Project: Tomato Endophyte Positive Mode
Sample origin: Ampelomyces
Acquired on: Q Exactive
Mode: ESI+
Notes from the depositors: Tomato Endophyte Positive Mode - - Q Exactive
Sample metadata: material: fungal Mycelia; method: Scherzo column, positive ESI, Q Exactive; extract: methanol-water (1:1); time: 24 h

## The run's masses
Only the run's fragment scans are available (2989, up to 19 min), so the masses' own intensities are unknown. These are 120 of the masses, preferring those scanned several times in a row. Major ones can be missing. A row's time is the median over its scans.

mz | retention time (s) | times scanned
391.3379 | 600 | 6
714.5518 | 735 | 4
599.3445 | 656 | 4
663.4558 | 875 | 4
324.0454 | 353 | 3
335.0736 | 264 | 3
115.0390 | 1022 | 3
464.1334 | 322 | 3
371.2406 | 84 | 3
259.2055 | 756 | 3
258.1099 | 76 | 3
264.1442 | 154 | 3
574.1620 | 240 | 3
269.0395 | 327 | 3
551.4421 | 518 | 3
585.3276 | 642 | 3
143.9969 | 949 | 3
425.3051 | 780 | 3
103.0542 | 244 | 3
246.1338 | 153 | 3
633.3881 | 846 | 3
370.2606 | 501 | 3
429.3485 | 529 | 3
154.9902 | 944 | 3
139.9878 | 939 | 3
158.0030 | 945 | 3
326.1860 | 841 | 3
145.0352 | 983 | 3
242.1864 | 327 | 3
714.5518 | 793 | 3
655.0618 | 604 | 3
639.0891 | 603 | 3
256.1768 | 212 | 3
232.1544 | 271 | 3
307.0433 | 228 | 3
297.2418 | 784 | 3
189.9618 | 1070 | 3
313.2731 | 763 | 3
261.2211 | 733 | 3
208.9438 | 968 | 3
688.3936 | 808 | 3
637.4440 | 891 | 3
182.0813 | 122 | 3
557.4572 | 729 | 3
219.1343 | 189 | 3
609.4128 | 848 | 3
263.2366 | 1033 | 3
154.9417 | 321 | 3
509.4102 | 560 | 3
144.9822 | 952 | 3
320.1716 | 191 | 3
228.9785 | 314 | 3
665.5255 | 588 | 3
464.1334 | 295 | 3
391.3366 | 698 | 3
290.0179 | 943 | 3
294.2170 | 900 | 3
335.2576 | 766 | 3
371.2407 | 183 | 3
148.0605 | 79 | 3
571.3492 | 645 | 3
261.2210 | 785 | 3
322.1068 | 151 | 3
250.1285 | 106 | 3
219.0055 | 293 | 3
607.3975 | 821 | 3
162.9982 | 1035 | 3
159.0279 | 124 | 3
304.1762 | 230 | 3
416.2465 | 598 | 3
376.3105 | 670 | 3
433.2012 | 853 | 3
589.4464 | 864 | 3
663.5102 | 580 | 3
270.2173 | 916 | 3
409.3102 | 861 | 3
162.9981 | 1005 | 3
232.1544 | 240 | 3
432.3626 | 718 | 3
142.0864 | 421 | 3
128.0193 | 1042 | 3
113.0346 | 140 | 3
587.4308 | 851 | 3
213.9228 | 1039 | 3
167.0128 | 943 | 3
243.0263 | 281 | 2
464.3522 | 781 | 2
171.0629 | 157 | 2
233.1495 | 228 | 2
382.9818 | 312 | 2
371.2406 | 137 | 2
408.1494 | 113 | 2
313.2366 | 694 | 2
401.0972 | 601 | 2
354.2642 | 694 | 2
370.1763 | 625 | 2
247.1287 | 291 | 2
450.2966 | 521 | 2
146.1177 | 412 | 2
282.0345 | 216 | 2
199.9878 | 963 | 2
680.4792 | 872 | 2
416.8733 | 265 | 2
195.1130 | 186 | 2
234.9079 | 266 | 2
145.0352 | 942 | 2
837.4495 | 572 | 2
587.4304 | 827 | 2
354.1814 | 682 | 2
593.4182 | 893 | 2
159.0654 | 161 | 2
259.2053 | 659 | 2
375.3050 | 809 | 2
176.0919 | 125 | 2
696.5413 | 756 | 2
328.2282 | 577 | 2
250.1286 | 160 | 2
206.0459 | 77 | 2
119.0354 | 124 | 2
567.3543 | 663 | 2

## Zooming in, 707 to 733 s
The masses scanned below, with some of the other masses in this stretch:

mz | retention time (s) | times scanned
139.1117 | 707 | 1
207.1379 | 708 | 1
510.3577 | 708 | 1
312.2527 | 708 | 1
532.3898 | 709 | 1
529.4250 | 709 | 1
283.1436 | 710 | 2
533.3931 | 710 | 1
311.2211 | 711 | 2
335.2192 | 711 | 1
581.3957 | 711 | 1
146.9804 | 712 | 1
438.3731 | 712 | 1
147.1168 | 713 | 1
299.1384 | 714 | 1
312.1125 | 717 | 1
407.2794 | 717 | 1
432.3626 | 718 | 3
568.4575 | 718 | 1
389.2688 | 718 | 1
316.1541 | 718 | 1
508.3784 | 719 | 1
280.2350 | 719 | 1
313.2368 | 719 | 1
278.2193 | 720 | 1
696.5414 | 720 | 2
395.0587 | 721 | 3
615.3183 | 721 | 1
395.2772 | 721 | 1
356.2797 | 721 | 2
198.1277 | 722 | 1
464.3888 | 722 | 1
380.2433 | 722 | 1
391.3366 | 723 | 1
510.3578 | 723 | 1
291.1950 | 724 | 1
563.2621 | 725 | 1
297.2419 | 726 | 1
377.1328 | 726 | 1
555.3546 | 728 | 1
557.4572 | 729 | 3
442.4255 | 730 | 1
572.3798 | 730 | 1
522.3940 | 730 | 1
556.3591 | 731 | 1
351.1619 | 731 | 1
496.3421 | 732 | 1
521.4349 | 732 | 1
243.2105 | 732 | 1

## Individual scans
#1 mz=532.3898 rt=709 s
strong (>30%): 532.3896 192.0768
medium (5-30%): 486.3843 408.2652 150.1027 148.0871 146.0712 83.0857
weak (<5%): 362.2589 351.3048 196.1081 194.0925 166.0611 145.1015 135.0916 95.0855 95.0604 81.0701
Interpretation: Precursor loses CH2O2 to 486.3843. By mass alone: 150.1027 C8H12N3+, 148.0871 C8H10N3+, 146.0712 C8H8N3+, 145.1015 C11H13+, 135.0916 C8H11N2+, 95.0855 C7H11+, 95.0604 C5H7N2+, 83.0857 C6H11+, 81.0701 C6H9+. Candidate ion formulas, none certain: C34H50N3O2+, score 0.31.

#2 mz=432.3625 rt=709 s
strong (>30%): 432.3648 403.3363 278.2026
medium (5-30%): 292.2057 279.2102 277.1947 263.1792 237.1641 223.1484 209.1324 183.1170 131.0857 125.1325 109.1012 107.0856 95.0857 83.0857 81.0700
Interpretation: Ion formula probably C31H46N+. This ion alone may not settle the call.
Peaks: 432.3648 = C31H46N+ (precursor); 403.3363 = C30H43+ (loss of CH3N); 292.2057 = C21H26N+; 279.2102 = C21H27+; 278.2026 = C21H26+•; 277.1947 = C21H25+; 263.1792 = C20H23+; 237.1641 = C18H21+; 223.1484 = C17H19+; 209.1324 = C16H17+; 183.1170 = C14H15+; 131.0857 = C10H11+; 125.1325 = C9H17+; 109.1012 = C8H13+; 107.0856 = C8H11+; 95.0857 = C7H11+; 83.0857 = C6H11+; 81.0700 = C6H9+

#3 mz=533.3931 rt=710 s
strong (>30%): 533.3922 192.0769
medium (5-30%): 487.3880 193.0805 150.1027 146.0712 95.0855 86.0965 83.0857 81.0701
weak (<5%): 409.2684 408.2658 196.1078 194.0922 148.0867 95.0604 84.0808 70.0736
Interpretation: Precursor loses CH2O2 to 487.3880. By mass alone: 150.1027 C8H12N3+, 148.0867 C8H10N3+, 146.0712 C8H8N3+, 95.0855 C7H11+, 95.0604 C5H7N2+, 86.0965 C5H12N+, 84.0808 C5H10N+, 83.0857 C6H11+, 81.0701 C6H9+. Commonly read as 86.0965 (leucine or isoleucine immonium), though other structures fit.

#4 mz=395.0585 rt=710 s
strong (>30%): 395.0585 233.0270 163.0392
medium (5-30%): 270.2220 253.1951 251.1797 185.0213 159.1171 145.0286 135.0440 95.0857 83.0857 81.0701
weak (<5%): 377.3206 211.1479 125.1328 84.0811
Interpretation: [M+Na]+ of C15H16O11; a weak lead is 2-O-caffeoylglucaric acid, O=C(C=Cc1ccc(O)c(O)c1)OC(C(=O)O)C(O)C(O)C(O)C(=O)O or something close to it.
Peaks: 395.0585 = C15H16NaO11+ (precursor); 233.0270 = C6H10NaO8+; 185.0213 = C9H6NaO3+; 163.0392 = C9H7O3+; 145.0286 = C9H5O2+; 135.0440 = C8H7O2+; 95.0857 = C7H11+; 83.0857 = C6H11+; 81.0701 = C6H9+
Candidates for C15H16O11 [M+Na]+, with the chance of each: 2-O-caffeoylglucaric acid, O=C(C=Cc1ccc(O)c(O)c1)OC(C(=O)O)C(O)C(O)C(O)C(=O)O (0.38); O=C(C=Cc1ccc(O)c(O)c1)OC(=O)C(O)C(O)C(O)C(O)C(=O)O (0.04); not listed (0.58)

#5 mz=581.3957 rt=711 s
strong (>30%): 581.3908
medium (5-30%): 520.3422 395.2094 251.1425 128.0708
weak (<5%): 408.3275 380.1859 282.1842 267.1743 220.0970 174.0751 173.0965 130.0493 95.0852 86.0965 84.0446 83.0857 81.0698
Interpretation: By mass alone: 130.0493 C5H8NO3+, 128.0708 C6H10NO2+, 95.0852 C7H11+, 86.0965 C5H12N+, 84.0446 C4H6NO+, 83.0857 C6H11+, 81.0698 C6H9+. Commonly read as 86.0965 (leucine or isoleucine immonium), though other structures fit. Candidate ion formulas, none certain: C35H53N2O5+, score 0.30.

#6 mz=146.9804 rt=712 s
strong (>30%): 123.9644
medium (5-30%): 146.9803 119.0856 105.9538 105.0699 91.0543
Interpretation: Not annotated.

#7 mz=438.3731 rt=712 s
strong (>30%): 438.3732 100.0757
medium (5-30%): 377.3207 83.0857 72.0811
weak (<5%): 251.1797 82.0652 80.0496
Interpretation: Level 4: C30H47NO | [M+H]+.
Peaks: 438.3732 = C30H48NO+ (precursor); 377.3207 = C28H41+ (loss of C2H7NO); 251.1797 = C19H23+; 100.0757 = C5H10NO+; 83.0857 = C6H11+; 82.0652 = C5H8N+; 80.0496 = C5H6N+; 72.0811 = C4H10N+

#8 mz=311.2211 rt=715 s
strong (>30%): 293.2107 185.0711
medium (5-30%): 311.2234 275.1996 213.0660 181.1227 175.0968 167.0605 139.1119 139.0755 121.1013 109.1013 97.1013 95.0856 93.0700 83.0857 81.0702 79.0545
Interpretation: Ion C18H31O4+, likely [M+H]+ of C18H30O4; structure open. Much of the strong signal is not assigned to this ion.

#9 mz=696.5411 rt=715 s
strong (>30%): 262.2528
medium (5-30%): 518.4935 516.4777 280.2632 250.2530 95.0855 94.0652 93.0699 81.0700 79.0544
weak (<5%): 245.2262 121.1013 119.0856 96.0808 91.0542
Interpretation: Tentatively the lipid HexCer 34:3;O2 (C40H73NO8, [M+H]+).
Peaks: 518.4935 = C34H64NO2+; 516.4777 = C34H62NO2+; 280.2632 = C18H34NO+; 262.2528 = C18H32N+; 250.2530 = C17H32N+; 245.2262 = C18H29+; 121.1013 = C9H13+; 119.0856 = C9H11+; 96.0808 = C6H10N+; 95.0855 = C7H11+; 94.0652 = C6H8N+; 93.0699 = C7H9+; 91.0542 = C7H7+; 81.0700 = C6H9+; 79.0544 = C6H7+

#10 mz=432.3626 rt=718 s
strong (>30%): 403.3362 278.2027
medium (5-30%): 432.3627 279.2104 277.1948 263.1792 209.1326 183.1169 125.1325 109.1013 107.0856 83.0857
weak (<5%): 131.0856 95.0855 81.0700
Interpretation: Candidate ion formulas, none certain: C31H46N+, score 0.88. Under C31H46N+: assigned product ions: 403.3362 C30H43+, 279.2104 C21H27+, 277.1948 C21H25+, 263.1792 C20H23+, 209.1326 C16H17+, 183.1169 C14H15+, 131.0856 C10H11+, 125.1325 C9H17+, 109.1013 C8H13+, 107.0856 C8H11+, 95.0855 C7H11+, 83.0857 C6H11+, 81.0700 C6H9+.

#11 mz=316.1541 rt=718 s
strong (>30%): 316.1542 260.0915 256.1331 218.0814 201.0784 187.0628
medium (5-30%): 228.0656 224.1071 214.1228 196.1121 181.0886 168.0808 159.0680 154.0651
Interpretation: Composition C18H22NO4+; not identified further.
Peaks: 316.1542 = C18H22NO4+ (precursor); 260.0915 = C14H14NO4+ (loss of C4H8); 256.1331 = C16H18NO2+ (loss of C2H4O2); 228.0656 = C13H10NO3+ (loss of C5H12O); 224.1071 = C15H14NO+ (loss of C3H8O3); 218.0814 = C12H12NO3+ (loss of C6H10O); 214.1228 = C14H16NO+; 201.0784 = C12H11NO2+•; 196.1121 = C14H14N+; 187.0628 = C11H9NO2+•; 181.0886 = C13H11N+•; 168.0808 = C12H10N+; 159.0680 = C10H9NO+•; 154.0651 = C11H8N+

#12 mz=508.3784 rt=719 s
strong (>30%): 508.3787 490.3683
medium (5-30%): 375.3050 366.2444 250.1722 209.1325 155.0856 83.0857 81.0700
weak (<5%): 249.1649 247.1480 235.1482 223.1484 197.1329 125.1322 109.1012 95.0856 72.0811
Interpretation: Ion formula probably C33H50NO3+.
Peaks: 508.3787 = C33H50NO3+ (precursor); 490.3683 = C33H48NO2+ (loss of H2O); 375.3050 = C28H39+; 366.2444 = C24H32NO2+; 250.1722 = C19H22+•; 249.1649 = C19H21+; 247.1480 = C19H19+; 235.1482 = C18H19+; 223.1484 = C17H19+; 209.1325 = C16H17+; 197.1329 = C15H17+; 155.0856 = C12H11+; 125.1322 = C9H17+; 109.1012 = C8H13+; 95.0856 = C7H11+; 83.0857 = C6H11+; 81.0700 = C6H9+; 72.0811 = C4H10N+

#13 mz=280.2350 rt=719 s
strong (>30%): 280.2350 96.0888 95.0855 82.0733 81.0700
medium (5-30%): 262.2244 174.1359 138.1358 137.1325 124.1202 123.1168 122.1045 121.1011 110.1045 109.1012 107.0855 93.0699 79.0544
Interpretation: Probably FA 18:3, C18H30O2, as [M+H]+. What was isolated is the M+1 isotope of that ion.

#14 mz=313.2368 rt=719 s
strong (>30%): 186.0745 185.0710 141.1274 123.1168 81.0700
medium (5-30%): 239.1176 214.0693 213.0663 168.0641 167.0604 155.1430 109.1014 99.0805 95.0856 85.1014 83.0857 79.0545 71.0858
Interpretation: Ion C18H33O4+, likely [M+H]+ of C18H32O4; structure open.
Peaks: 155.1430 = C10H19O+; 141.1274 = C9H17O+; 123.1168 = C9H15+; 109.1014 = C8H13+; 99.0805 = C6H11O+; 95.0856 = C7H11+; 85.1014 = C6H13+; 83.0857 = C6H11+; 81.0700 = C6H9+; 79.0545 = C6H7+; 71.0858 = C5H11+

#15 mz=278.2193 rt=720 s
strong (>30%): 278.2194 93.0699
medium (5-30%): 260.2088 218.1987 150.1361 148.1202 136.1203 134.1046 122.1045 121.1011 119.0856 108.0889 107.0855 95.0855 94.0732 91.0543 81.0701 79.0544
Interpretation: Composition C18H29O2+; not identified further. What was isolated is the M+1 isotope of that ion.

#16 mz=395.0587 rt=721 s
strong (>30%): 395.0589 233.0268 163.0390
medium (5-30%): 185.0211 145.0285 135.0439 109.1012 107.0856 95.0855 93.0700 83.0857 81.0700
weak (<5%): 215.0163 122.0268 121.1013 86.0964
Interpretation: [M+Na]+ of C15H16O11; a weak lead is 2-O-caffeoylglucaric acid, O=C(C=Cc1ccc(O)c(O)c1)OC(C(=O)O)C(O)C(O)C(O)C(=O)O or something close to it.
Peaks: 395.0589 = C15H16NaO11+ (precursor); 233.0268 = C6H10NaO8+; 215.0163 = C6H8NaO7+; 185.0211 = C9H6NaO3+; 163.0390 = C9H7O3+; 145.0285 = C9H5O2+; 135.0439 = C8H7O2+; 121.1013 = C9H13+; 109.1012 = C8H13+; 107.0856 = C8H11+; 95.0855 = C7H11+; 93.0700 = C7H9+; 83.0857 = C6H11+; 81.0700 = C6H9+
Candidates for C15H16O11 [M+Na]+, with the chance of each: 2-O-caffeoylglucaric acid, O=C(C=Cc1ccc(O)c(O)c1)OC(C(=O)O)C(O)C(O)C(O)C(=O)O (0.37); O=C(C=Cc1ccc(O)c(O)c1)OC(=O)C(O)C(O)C(O)C(O)C(=O)O (0.04); not listed (0.59)

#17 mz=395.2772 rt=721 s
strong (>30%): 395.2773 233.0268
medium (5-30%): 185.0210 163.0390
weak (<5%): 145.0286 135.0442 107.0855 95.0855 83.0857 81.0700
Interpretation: Ion formula probably C21H40NaO5+. This ion alone may not settle the call.

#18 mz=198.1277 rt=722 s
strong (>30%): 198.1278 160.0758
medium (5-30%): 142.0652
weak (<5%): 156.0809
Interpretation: Composition C14H16N+; not identified further.

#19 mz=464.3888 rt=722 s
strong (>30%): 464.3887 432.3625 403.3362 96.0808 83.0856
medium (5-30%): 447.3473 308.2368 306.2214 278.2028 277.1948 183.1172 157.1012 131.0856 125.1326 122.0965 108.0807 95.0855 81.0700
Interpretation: Precursor loses CH4O to 432.3625. Candidate ion formulas, none certain: C32H50NO+, score 0.90. Under C32H50NO+: assigned product ions: 432.3625 C31H46N+, 403.3362 C30H43+, 308.2368 C22H30N+, 306.2214 C22H28N+, 277.1948 C21H25+, 183.1172 C14H15+, 157.1012 C12H13+, 131.0856 C10H11+, 125.1326 C9H17+, 122.0965 C8H12N+, 108.0807 C7H10N+, 96.0808 C6H10N+, 95.0855 C7H11+, 83.0856 C6H11+, 81.0700 C6H9+.

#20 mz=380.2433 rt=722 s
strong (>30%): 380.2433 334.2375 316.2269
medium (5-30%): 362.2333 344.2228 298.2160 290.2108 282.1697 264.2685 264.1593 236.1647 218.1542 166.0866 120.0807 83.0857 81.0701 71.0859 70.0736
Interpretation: Ion C21H34NO5+, likely [M+H]+ of C21H33NO5; structure open.
Peaks: 380.2433 = C21H34NO5+ (precursor); 362.2333 = C21H32NO4+ (loss of H2O); 344.2228 = C21H30NO3+ (loss of 2 H2O); 334.2375 = C20H32NO3+ (loss of CH2O2); 316.2269 = C20H30NO2+ (loss of CH2O2 + H2O); 298.2160 = C20H28NO+; 290.2108 = C18H28NO2+ (loss of C3H6O3); 282.1697 = C15H24NO4+ (loss of C6H10O); 264.2685 = C18H34N+; 264.1593 = C15H22NO3+; 236.1647 = C14H22NO2+; 218.1542 = C14H20NO+; 166.0866 = C9H12NO2+; 120.0807 = C8H10N+; 83.0857 = C6H11+; 81.0701 = C6H9+; 71.0859 = C5H11+

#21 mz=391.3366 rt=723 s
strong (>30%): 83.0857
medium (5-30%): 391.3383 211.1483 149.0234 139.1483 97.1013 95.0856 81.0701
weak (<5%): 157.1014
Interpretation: Ion formula probably C29H43+.
Peaks: 391.3383 = C29H43+ (precursor); 211.1483 = C16H19+; 157.1014 = C12H13+; 139.1483 = C10H19+; 97.1013 = C7H13+; 95.0856 = C7H11+; 83.0857 = C6H11+; 81.0701 = C6H9+

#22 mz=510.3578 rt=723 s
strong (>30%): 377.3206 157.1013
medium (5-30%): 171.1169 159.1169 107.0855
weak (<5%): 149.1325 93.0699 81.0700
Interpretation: Ion formula probably C32H48NO4+.
Peaks: 377.3206 = C28H41+; 171.1169 = C13H15+; 159.1169 = C12H15+; 157.1013 = C12H13+; 149.1325 = C11H17+; 107.0855 = C8H11+; 93.0699 = C7H9+; 81.0700 = C6H9+

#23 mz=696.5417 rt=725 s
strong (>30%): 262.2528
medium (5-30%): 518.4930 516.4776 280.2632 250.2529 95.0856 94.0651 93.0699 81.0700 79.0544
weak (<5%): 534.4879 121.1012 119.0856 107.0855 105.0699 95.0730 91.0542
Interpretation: Tentatively the lipid HexCer 34:3;O2 (C40H73NO8, [M+H]+).
Peaks: 534.4879 = C34H64NO3+; 518.4930 = C34H64NO2+; 516.4776 = C34H62NO2+; 280.2632 = C18H34NO+; 262.2528 = C18H32N+; 250.2529 = C17H32N+; 121.1012 = C9H13+; 119.0856 = C9H11+; 107.0855 = C8H11+; 105.0699 = C8H9+; 95.0856 = C7H11+; 94.0651 = C6H8N+; 93.0699 = C7H9+; 91.0542 = C7H7+; 81.0700 = C6H9+; 79.0544 = C6H7+

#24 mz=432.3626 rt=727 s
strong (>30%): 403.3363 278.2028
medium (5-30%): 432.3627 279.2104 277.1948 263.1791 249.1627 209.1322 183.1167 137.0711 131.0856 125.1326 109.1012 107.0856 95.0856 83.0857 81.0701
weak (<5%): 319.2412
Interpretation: Ion formula probably C31H46N+. This ion alone may not settle the call.
Peaks: 432.3627 = C31H46N+ (precursor); 403.3363 = C30H43+ (loss of CH3N); 319.2412 = C24H31+; 279.2104 = C21H27+; 278.2028 = C21H26+•; 277.1948 = C21H25+; 263.1791 = C20H23+; 209.1322 = C16H17+; 183.1167 = C14H15+; 131.0856 = C10H11+; 125.1326 = C9H17+; 109.1012 = C8H13+; 107.0856 = C8H11+; 95.0856 = C7H11+; 83.0857 = C6H11+; 81.0701 = C6H9+

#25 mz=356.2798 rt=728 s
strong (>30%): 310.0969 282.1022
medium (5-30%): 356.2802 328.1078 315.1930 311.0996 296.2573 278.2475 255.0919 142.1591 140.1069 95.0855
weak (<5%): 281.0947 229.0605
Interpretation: Ion formula probably C20H38NO4+. This scan alone may not settle the call. Much of the strong signal is not assigned to this ion.

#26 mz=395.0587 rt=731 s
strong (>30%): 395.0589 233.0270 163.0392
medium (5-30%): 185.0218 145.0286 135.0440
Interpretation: [M+Na]+ of C15H16O11; a weak lead is 2-O-caffeoylglucaric acid, O=C(C=Cc1ccc(O)c(O)c1)OC(C(=O)O)C(O)C(O)C(O)C(=O)O or something close to it.
Peaks: 395.0589 = C15H16NaO11+ (precursor); 233.0270 = C6H10NaO8+; 185.0218 = C9H6NaO3+; 163.0392 = C9H7O3+; 145.0286 = C9H5O2+; 135.0440 = C8H7O2+
Candidates for C15H16O11 [M+Na]+, with the chance of each: 2-O-caffeoylglucaric acid, O=C(C=Cc1ccc(O)c(O)c1)OC(C(=O)O)C(O)C(O)C(O)C(=O)O (0.39); O=C(C=Cc1ccc(O)c(O)c1)OC(=O)C(O)C(O)C(O)C(O)C(=O)O (0.04); not listed (0.57)

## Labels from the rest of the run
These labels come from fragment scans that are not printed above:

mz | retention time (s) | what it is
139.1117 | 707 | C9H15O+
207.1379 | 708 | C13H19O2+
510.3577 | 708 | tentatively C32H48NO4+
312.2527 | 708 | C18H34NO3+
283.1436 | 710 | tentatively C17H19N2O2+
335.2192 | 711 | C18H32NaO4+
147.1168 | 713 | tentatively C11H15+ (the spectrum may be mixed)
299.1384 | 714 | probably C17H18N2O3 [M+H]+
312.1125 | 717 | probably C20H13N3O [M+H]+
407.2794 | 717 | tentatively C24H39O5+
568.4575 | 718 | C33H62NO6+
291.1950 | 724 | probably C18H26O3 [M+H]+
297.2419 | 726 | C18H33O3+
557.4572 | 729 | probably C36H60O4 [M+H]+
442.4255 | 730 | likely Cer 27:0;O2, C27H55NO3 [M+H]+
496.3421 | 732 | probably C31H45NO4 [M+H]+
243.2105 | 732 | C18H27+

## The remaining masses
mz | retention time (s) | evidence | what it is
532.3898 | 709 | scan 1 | unknown
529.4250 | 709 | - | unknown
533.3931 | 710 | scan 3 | unknown
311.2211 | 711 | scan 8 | probably C18H30O4 [M+H]+ (the spectrum may be mixed)
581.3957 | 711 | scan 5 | unknown
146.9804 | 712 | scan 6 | unknown
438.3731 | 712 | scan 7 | probably C30H47NO [M+H]+
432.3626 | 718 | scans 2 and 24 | tentatively C31H46N+
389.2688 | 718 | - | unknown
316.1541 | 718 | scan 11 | C18H22NO4+
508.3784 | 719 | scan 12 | tentatively C33H50NO3+
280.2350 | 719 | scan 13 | perhaps an isotope peak of C18H31O2+
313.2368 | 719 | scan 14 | probably C18H32O4 [M+H]+
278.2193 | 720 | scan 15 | perhaps an isotope peak of C18H29O2+
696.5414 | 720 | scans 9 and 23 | tentatively HexCer 34:3;O2, C40H73NO8 [M+H]+
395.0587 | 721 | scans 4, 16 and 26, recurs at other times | tentatively 2-O-caffeoylglucaric acid or an isomer, C15H16O11 [M+Na]+ (perhaps background, or a peak's tail)
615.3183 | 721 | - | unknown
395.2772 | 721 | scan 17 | tentatively C21H40NaO5+
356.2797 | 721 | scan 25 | tentatively C20H38NO4+ (the spectrum may be mixed)
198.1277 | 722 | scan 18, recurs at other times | probably C14H16N+ (perhaps background, or a peak's tail)
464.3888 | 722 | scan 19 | unknown
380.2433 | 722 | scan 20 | probably C21H33NO5 [M+H]+
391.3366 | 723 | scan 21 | tentatively C29H43+
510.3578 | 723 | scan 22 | tentatively C32H48NO4+
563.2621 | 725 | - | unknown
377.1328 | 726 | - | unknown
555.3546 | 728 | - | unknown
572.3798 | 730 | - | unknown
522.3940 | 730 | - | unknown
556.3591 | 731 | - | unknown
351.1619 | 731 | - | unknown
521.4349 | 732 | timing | probably [M+H-2H2O]+ of the molecule that gives 557.4572 (C36H60O4)

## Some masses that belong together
- At 729 s, 2 masses probably come from one molecule, C36H60O4: 557.4572 [M+H]+ and 521.4349 [M+H-2H2O]+.